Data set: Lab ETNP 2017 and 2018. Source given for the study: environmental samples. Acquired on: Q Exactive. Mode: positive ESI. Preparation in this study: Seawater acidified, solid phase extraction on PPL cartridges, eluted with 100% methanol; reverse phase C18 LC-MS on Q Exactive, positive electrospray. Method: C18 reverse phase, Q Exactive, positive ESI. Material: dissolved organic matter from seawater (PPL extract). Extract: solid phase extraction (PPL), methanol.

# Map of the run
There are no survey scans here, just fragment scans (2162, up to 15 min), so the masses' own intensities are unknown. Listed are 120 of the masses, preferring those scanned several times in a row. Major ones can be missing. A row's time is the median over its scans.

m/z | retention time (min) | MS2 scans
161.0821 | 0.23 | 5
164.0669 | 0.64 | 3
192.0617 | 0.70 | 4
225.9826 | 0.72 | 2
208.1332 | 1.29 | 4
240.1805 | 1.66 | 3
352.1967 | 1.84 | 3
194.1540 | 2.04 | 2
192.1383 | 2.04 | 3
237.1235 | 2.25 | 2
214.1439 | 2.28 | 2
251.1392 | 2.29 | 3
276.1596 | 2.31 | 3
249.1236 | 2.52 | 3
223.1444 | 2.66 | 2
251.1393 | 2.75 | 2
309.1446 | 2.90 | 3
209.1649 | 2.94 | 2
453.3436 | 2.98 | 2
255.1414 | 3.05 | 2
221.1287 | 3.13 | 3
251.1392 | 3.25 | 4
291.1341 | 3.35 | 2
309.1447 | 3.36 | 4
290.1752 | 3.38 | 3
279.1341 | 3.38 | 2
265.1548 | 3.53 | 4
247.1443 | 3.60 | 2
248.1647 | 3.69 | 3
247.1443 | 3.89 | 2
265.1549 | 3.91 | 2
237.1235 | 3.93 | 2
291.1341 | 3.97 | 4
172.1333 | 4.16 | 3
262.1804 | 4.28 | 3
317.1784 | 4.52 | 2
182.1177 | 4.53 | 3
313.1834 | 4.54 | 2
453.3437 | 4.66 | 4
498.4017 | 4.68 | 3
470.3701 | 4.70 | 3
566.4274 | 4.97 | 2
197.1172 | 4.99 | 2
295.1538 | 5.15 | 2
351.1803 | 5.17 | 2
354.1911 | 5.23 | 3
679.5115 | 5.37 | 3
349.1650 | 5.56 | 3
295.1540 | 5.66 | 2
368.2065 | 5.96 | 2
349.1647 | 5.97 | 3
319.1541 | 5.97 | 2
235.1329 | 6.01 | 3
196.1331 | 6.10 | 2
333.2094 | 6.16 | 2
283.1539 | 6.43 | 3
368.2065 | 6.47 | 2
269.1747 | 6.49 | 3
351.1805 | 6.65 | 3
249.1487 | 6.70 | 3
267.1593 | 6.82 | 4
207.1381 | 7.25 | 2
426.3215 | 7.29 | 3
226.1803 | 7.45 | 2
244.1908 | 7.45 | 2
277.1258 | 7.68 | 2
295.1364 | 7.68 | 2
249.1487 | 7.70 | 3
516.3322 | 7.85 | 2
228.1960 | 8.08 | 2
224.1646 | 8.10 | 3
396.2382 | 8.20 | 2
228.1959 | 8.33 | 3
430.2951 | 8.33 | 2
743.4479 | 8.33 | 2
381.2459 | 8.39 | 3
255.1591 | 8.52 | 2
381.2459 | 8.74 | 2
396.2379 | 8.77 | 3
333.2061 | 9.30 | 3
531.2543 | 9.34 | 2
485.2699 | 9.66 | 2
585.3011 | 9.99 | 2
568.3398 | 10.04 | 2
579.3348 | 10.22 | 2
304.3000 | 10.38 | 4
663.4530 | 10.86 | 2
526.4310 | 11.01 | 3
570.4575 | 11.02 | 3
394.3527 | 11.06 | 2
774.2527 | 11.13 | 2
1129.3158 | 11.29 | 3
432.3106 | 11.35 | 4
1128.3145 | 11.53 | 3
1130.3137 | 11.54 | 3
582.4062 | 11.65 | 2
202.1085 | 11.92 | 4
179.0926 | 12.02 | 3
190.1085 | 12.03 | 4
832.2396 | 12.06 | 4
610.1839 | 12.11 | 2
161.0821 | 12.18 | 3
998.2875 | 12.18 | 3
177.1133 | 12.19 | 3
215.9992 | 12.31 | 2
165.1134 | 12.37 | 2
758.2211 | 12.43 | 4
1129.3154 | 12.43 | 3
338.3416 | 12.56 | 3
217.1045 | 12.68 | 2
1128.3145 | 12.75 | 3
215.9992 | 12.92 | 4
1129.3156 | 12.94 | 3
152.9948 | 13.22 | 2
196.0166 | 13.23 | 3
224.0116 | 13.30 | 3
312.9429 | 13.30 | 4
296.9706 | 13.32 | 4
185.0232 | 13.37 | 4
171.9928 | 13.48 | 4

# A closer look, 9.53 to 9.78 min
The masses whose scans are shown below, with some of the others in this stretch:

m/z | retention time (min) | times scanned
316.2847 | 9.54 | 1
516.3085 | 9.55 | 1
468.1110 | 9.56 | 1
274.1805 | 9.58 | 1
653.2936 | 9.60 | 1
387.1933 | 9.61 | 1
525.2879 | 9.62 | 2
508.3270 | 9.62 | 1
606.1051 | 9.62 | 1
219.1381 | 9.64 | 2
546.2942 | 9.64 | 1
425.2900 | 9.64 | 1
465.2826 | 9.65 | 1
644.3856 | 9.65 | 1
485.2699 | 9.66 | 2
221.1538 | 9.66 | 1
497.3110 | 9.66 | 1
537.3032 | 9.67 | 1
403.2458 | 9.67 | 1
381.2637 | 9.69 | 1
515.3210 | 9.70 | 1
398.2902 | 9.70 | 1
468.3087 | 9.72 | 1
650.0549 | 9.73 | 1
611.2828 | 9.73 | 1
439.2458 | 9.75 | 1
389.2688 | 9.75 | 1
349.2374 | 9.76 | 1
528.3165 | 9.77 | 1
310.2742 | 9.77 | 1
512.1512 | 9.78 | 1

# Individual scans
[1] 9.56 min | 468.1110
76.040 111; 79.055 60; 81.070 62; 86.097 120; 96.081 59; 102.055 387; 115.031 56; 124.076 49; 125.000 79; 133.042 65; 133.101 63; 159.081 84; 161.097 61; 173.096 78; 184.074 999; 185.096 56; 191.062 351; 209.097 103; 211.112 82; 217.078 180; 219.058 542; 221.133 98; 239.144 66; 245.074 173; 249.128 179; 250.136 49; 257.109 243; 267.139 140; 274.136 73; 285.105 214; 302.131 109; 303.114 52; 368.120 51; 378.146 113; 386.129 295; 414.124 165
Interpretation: Likely calcium adduct ion: CaC18H26N3O7S+.

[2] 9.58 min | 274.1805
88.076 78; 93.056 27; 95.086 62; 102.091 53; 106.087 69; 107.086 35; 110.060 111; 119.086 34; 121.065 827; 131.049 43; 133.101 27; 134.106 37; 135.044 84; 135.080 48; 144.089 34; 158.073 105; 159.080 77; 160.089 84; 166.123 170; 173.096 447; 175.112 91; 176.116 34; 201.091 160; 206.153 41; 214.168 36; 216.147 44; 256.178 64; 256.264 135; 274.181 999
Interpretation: Ion C17H24NO2+, likely [M+H]+ of C17H23NO2; structure open. Class: Phenol ethers.
Peak assignments: 88.076: C4H10NO+; 95.086: C7H11+; 102.091: C5H12NO+; 106.087: C4H12NO2+; 107.086: C8H11+; 110.060: C6H8NO+; 119.086: C9H11+; 121.065: C8H9O+; 131.049: C9H7O+; 135.044: C8H7O2+; 135.080: C9H11O+; 158.073: C11H10O+•; 159.080: C11H11O+; 160.089: C11H12O+•; 166.123: C10H16NO+; 173.096: C12H13O+; 175.112: C12H15O+; 201.091: C13H13O2+; 206.153: C13H20NO+; 274.181: precursor
Structure candidates for C17H23NO2 [M+H]+, most likely first: 6-(4-methoxyphenyl)-N-(2-methylpropyl)hexa-2,4-dienamide, COc1ccc(CC=CC=CC(=O)NCC(C)C)cc1 (0.43); other (0.57)

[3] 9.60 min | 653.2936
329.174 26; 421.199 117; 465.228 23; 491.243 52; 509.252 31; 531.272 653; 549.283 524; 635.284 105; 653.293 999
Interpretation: Ion C34H46NaO11+, likely [M+Na]+ of C34H46O11; structure open.
Peak assignments: 329.174: C20H25O4+; 421.199: C24H30NaO5+; 491.243: C30H35O6+; 531.272: C31H40NaO6+; 549.283: C31H42NaO7+; 635.284: C34H44NaO10+; 653.293: precursor

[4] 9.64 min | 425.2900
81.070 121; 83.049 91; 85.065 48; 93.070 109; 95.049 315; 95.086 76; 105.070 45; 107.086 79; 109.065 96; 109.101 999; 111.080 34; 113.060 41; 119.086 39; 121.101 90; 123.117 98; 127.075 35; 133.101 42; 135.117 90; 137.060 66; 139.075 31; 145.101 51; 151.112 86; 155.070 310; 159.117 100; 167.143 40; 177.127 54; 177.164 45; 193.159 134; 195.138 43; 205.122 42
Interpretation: The ion is C24H41O6+.
Peak assignments: 81.070: C6H9+; 83.049: C5H7O+; 85.065: C5H9O+; 93.070: C7H9+; 95.049: C6H7O+; 95.086: C7H11+; 105.070: C8H9+; 107.086: C8H11+; 109.065: C7H9O+; 109.101: C8H13+; 113.060: C6H9O2+; 121.101: C9H13+; 123.117: C9H15+; 133.101: C10H13+; 135.117: C10H15+; 137.060: C8H9O2+; 145.101: C11H13+; 151.112: C10H15O+; 155.070: C8H11O3+; 159.117: C12H15+; 177.127: C12H17O+; 177.164: C13H21+; 193.159: C13H21O+; 195.138: C12H19O2+; 205.122: C13H17O2+

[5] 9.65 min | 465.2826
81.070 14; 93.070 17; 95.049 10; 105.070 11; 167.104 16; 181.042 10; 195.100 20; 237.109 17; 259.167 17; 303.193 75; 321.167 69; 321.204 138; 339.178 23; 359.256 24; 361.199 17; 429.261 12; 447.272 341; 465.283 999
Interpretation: Ion C24H42NaO7+, likely [M+Na]+ of C24H42O7; structure open.
Peak assignments: 93.070: C7H9+; 167.104: C8H16NaO2+; 195.100: C9H16NaO3+; 237.109: C11H18NaO4+; 259.167: C15H24NaO2+; 303.193: C17H28NaO3+; 321.167: C16H26NaO5+; 321.204: C17H30NaO4+; 339.178: C16H28NaO6+; 359.256: C21H36NaO3+; 361.199: C19H30NaO5+; 447.272: C24H40NaO6+; 465.283: precursor

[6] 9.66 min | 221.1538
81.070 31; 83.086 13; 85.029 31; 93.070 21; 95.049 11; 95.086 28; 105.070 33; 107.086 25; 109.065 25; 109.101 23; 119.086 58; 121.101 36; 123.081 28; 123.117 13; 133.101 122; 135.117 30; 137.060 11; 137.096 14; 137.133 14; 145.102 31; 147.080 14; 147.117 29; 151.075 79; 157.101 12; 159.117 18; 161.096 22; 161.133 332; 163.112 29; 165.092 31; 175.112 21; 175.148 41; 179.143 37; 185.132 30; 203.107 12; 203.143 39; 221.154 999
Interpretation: The ion is C14H21O2+.
Peak assignments: 81.070: C6H9+; 85.029: C4H5O2+; 93.070: C7H9+; 95.086: C7H11+; 105.070: C8H9+; 107.086: C8H11+; 109.065: C7H9O+; 109.101: C8H13+; 119.086: C9H11+; 121.101: C9H13+; 123.081: C8H11O+; 133.101: C10H13+; 135.117: C10H15+; 137.096: C9H13O+; 137.133: C10H17+; 145.102: C11H13+; 147.080: C10H11O+; 147.117: C11H15+; 151.075: C9H11O2+; 159.117: C12H15+; 161.096: C11H13O+; 161.133: C12H17+; 163.112: C11H15O+; 165.092: C10H13O2+; 175.112: C12H15O+; 175.148: C13H19+; 179.143: C12H19O+; 185.132: C14H17+; 203.143: C14H19O+; 221.154: precursor

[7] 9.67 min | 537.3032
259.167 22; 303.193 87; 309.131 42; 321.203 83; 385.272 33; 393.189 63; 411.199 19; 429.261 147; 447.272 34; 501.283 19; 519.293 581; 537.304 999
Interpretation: Ion C27H46NaO9+, likely [M+Na]+ of C27H46O9; structure open.
Peak assignments: 303.193: C17H28NaO3+; 309.131: C14H22NaO6+; 321.203: C17H30NaO4+; 385.272: C23H38NaO3+; 393.189: C19H30NaO7+; 429.261: C24H38NaO5+; 447.272: C24H40NaO6+; 519.293: C27H44NaO8+; 537.304: precursor

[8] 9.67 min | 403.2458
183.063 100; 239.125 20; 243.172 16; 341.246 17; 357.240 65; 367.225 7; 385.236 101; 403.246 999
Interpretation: Ion C22H36NaO5+, likely [M+Na]+ of C22H36O5; structure open. Class: Fatty Acyls.
Peak assignments: 183.063: C7H12NaO4+; 239.125: C11H20NaO4+; 243.172: C15H24NaO+; 341.246: C21H34NaO2+; 357.240: C21H34NaO3+; 385.236: C22H34NaO4+; 403.246: precursor

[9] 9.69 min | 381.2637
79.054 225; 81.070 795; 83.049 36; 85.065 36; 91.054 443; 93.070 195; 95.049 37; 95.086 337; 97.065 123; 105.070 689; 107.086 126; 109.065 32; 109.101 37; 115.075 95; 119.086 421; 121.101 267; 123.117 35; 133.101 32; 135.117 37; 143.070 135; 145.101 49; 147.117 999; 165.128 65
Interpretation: Appears at about the same time as scan 8, and together they fit one molecule, C22H36O5, as [M+Na]+ there and [M+H]+ here. The ion is then C22H37O5+.
Peak assignments: 79.054: C6H7+; 81.070: C6H9+; 91.054: C7H7+; 93.070: C7H9+; 95.086: C7H11+; 97.065: C6H9O+; 105.070: C8H9+; 107.086: C8H11+; 115.075: C6H11O2+; 119.086: C9H11+; 121.101: C9H13+; 143.070: C7H11O3+; 145.101: C11H13+; 147.117: C11H15+; 165.128: C11H17O+

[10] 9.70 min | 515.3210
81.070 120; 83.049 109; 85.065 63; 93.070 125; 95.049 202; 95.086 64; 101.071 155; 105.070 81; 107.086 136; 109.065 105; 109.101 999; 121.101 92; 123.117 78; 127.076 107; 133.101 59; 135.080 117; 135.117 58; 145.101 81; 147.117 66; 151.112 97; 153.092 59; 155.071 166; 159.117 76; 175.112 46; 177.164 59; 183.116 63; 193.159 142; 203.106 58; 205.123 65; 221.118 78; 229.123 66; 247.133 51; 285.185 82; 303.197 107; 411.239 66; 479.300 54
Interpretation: Comes out with scan 7, and together they fit one molecule, C27H46O9, as [M+Na]+ there and [M+H]+ here. So this ion is probably C27H47O9+.
Peak assignments: 81.070: C6H9+; 83.049: C5H7O+; 85.065: C5H9O+; 93.070: C7H9+; 95.049: C6H7O+; 95.086: C7H11+; 105.070: C8H9+; 107.086: C8H11+; 109.065: C7H9O+; 109.101: C8H13+; 121.101: C9H13+; 123.117: C9H15+; 127.076: C7H11O2+; 133.101: C10H13+; 135.080: C9H11O+; 135.117: C10H15+; 145.101: C11H13+; 147.117: C11H15+; 151.112: C10H15O+; 153.092: C9H13O2+; 155.071: C8H11O3+; 159.117: C12H15+; 175.112: C12H15O+; 177.164: C13H21+; 183.116: C14H15+; 193.159: C13H21O+; 203.106: C13H15O2+; 205.123: C13H17O2+; 221.118: C13H17O3+; 229.123: C15H17O2+; 247.133: C15H19O3+; 411.239: C22H35O7+; 479.300: C27H43O7+

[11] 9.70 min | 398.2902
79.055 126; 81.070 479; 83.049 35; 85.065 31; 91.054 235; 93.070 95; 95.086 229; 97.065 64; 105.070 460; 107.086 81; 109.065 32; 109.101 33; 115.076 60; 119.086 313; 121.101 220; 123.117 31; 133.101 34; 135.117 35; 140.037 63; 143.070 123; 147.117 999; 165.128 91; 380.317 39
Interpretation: Elutes with scan 8, and together they fit one molecule, C22H36O5, as [M+Na]+ there and [M+NH4]+ here. That would make the ion C22H40NO5+.
Peak assignments: 79.055: C6H7+; 81.070: C6H9+; 91.054: C7H7+; 93.070: C7H9+; 95.086: C7H11+; 97.065: C6H9O+; 105.070: C8H9+; 107.086: C8H11+; 115.076: C6H11O2+; 119.086: C9H11+; 121.101: C9H13+; 143.070: C7H11O3+; 147.117: C11H15+; 165.128: C11H17O+

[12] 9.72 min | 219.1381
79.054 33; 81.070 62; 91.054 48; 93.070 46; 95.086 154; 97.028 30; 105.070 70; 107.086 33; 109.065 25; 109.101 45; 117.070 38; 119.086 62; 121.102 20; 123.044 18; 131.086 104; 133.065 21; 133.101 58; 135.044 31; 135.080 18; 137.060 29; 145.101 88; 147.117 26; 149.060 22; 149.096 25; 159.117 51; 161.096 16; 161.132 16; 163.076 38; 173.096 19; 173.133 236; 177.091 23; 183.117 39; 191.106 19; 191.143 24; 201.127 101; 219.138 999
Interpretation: The ion is C14H19O2+.
Peak assignments: 79.054: C6H7+; 81.070: C6H9+; 91.054: C7H7+; 93.070: C7H9+; 95.086: C7H11+; 97.028: C5H5O2+; 105.070: C8H9+; 107.086: C8H11+; 109.065: C7H9O+; 109.101: C8H13+; 117.070: C9H9+; 119.086: C9H11+; 121.102: C9H13+; 123.044: C7H7O2+; 131.086: C10H11+; 133.065: C9H9O+; 133.101: C10H13+; 135.044: C8H7O2+; 135.080: C9H11O+; 137.060: C8H9O2+; 145.101: C11H13+; 147.117: C11H15+; 149.060: C9H9O2+; 149.096: C10H13O+; 159.117: C12H15+; 161.096: C11H13O+; 161.132: C12H17+; 163.076: C10H11O2+; 173.096: C12H13O+; 173.133: C13H17+; 177.091: C11H13O2+; 183.117: C14H15+; 191.106: C12H15O2+; 191.143: C13H19O+; 201.127: C14H17O+; 219.138: precursor

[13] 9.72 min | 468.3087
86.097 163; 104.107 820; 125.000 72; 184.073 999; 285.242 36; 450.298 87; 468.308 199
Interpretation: Level 3: LPC 14:0 | C22H46NO7P | [M+H]+.
Peak assignments: 86.097: C5H12N+; 104.107: C5H14NO+; 125.000: C2H6O4P+; 184.073: C5H15NO4P+; 450.298: C22H45NO6P+; 468.308: precursor

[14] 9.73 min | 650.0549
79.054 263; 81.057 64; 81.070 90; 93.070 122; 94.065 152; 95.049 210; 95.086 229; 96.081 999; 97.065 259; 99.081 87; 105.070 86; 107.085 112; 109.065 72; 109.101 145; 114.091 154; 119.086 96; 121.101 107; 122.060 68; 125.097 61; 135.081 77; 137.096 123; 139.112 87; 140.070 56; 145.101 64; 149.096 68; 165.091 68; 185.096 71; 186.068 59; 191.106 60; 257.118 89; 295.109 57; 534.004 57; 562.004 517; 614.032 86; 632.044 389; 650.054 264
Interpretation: Ion formula probably C31H17NNaO14+.

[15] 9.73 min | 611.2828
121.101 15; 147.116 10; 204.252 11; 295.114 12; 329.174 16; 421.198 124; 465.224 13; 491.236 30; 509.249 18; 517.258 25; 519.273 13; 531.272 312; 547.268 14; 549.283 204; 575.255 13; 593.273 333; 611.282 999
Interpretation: Ion C32H44NaO10+, likely [M+Na]+ of C32H44O10; structure open. Class: Macrolides and analogues.
Peak assignments: 121.101: C9H13+; 329.174: C18H26NaO4+; 421.198: C24H30NaO5+; 531.272: C31H40NaO6+; 547.268: C31H40NaO7+; 549.283: C31H42NaO7+; 593.273: C32H42NaO9+; 611.282: precursor

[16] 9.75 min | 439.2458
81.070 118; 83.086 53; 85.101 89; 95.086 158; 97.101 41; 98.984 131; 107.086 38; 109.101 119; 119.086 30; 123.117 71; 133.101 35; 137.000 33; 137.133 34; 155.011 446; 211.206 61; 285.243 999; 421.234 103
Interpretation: The ion is C20H40O8P+. Class: Glycerophospholipids.
Peak assignments: 81.070: C6H9+; 83.086: C6H11+; 85.101: C6H13+; 95.086: C7H11+; 97.101: C7H13+; 98.984: H4O4P+; 109.101: C8H13+; 123.117: C9H15+; 155.011: C3H8O5P+; 211.206: C14H27O+; 285.243: C17H33O3+; 421.234: C20H38O7P+

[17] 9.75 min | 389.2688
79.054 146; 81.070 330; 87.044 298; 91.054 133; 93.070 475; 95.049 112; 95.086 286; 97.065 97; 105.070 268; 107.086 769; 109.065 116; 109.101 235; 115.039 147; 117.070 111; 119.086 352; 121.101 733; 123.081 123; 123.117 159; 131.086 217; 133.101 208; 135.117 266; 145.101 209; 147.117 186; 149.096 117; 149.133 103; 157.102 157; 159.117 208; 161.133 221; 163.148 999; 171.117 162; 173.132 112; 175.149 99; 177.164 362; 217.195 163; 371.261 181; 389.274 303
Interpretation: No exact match. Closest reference: Bufalin, CC12CCC(O)CC1CCC1C2CCC2(C)C(c3ccc(=O)oc3)CCC12O ([M+H]+ 387.2530), shifted by +2.0157 (+H2). 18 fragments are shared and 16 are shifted. Ion C24H37O4+, neutral C24H36O4. The link is tentative.
Peak assignments: 79.054: C6H7+; 81.070: C6H9+; 91.054: C7H7+; 93.070: C7H9+; 95.086: C7H11+; 105.070: C8H9+; 107.086: C8H11+; 109.065: C7H9O+; 109.101: C8H13+; 117.070: C9H9+; 119.086: C9H11+; 121.101: C9H13+; 123.081: C8H11O+; 123.117: C9H15+; 131.086: C10H11+; 133.101: C10H13+; 135.117: C10H15+; 145.101: C11H13+; 147.117: C11H15+; 149.096: C10H13O+; 149.133: C11H17+; 157.102: C12H13+; 159.117: C12H15+; 161.133: C12H17+; 163.148: C12H19+; 171.117: C13H15+; 173.132: C13H17+; 175.149: C13H19+; 177.164: C13H21+

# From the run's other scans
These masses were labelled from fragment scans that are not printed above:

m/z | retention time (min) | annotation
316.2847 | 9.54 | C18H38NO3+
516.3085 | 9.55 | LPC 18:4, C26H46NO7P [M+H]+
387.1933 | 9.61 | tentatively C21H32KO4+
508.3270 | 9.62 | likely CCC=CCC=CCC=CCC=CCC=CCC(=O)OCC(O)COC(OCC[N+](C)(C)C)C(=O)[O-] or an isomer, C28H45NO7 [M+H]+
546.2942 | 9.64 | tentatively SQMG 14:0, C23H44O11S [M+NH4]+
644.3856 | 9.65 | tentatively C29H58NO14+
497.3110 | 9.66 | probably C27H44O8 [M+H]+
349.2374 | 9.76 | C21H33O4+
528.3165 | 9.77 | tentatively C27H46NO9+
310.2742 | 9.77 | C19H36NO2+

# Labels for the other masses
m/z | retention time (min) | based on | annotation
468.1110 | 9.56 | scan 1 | probably a calcium adduct ion
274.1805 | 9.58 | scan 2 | probably C17H23NO2 [M+H]+
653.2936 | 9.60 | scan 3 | probably C34H46O11 [M+Na]+
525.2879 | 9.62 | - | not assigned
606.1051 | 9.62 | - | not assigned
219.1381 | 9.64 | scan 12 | C14H19O2+
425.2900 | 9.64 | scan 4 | C24H41O6+
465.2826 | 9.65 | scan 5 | probably C24H42O7 [M+Na]+
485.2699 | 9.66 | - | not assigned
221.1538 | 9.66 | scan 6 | C14H21O2+
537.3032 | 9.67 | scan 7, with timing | probably [M+Na]+ of the molecule that gives 515.3210 (C27H46O9)
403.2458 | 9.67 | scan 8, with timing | probably [M+Na]+ of the molecule that gives 381.2637 (C22H36O5)
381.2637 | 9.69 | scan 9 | probably C22H36O5 [M+H]+
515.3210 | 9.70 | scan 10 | probably C27H46O9 [M+H]+
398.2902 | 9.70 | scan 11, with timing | probably [M+NH4]+ of the molecule that gives 381.2637 (C22H36O5)
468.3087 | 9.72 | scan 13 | LPC 14:0, C22H46NO7P [M+H]+
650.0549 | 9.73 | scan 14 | tentatively C31H17NNaO14+
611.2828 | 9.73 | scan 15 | probably C32H44O10 [M+Na]+
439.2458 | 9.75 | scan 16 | C20H40O8P+
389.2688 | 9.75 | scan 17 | probably C24H36O4 [M+H]+
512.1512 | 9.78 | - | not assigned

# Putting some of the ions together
- At 9.69 min, 3 masses probably come from one molecule, C22H36O5: 381.2637 [M+H]+, 403.2458 [M+Na]+ and 398.2902 [M+NH4]+.
- At 9.70 min, 2 masses probably come from one molecule, C27H46O9: 515.3210 [M+H]+ and 537.3032 [M+Na]+.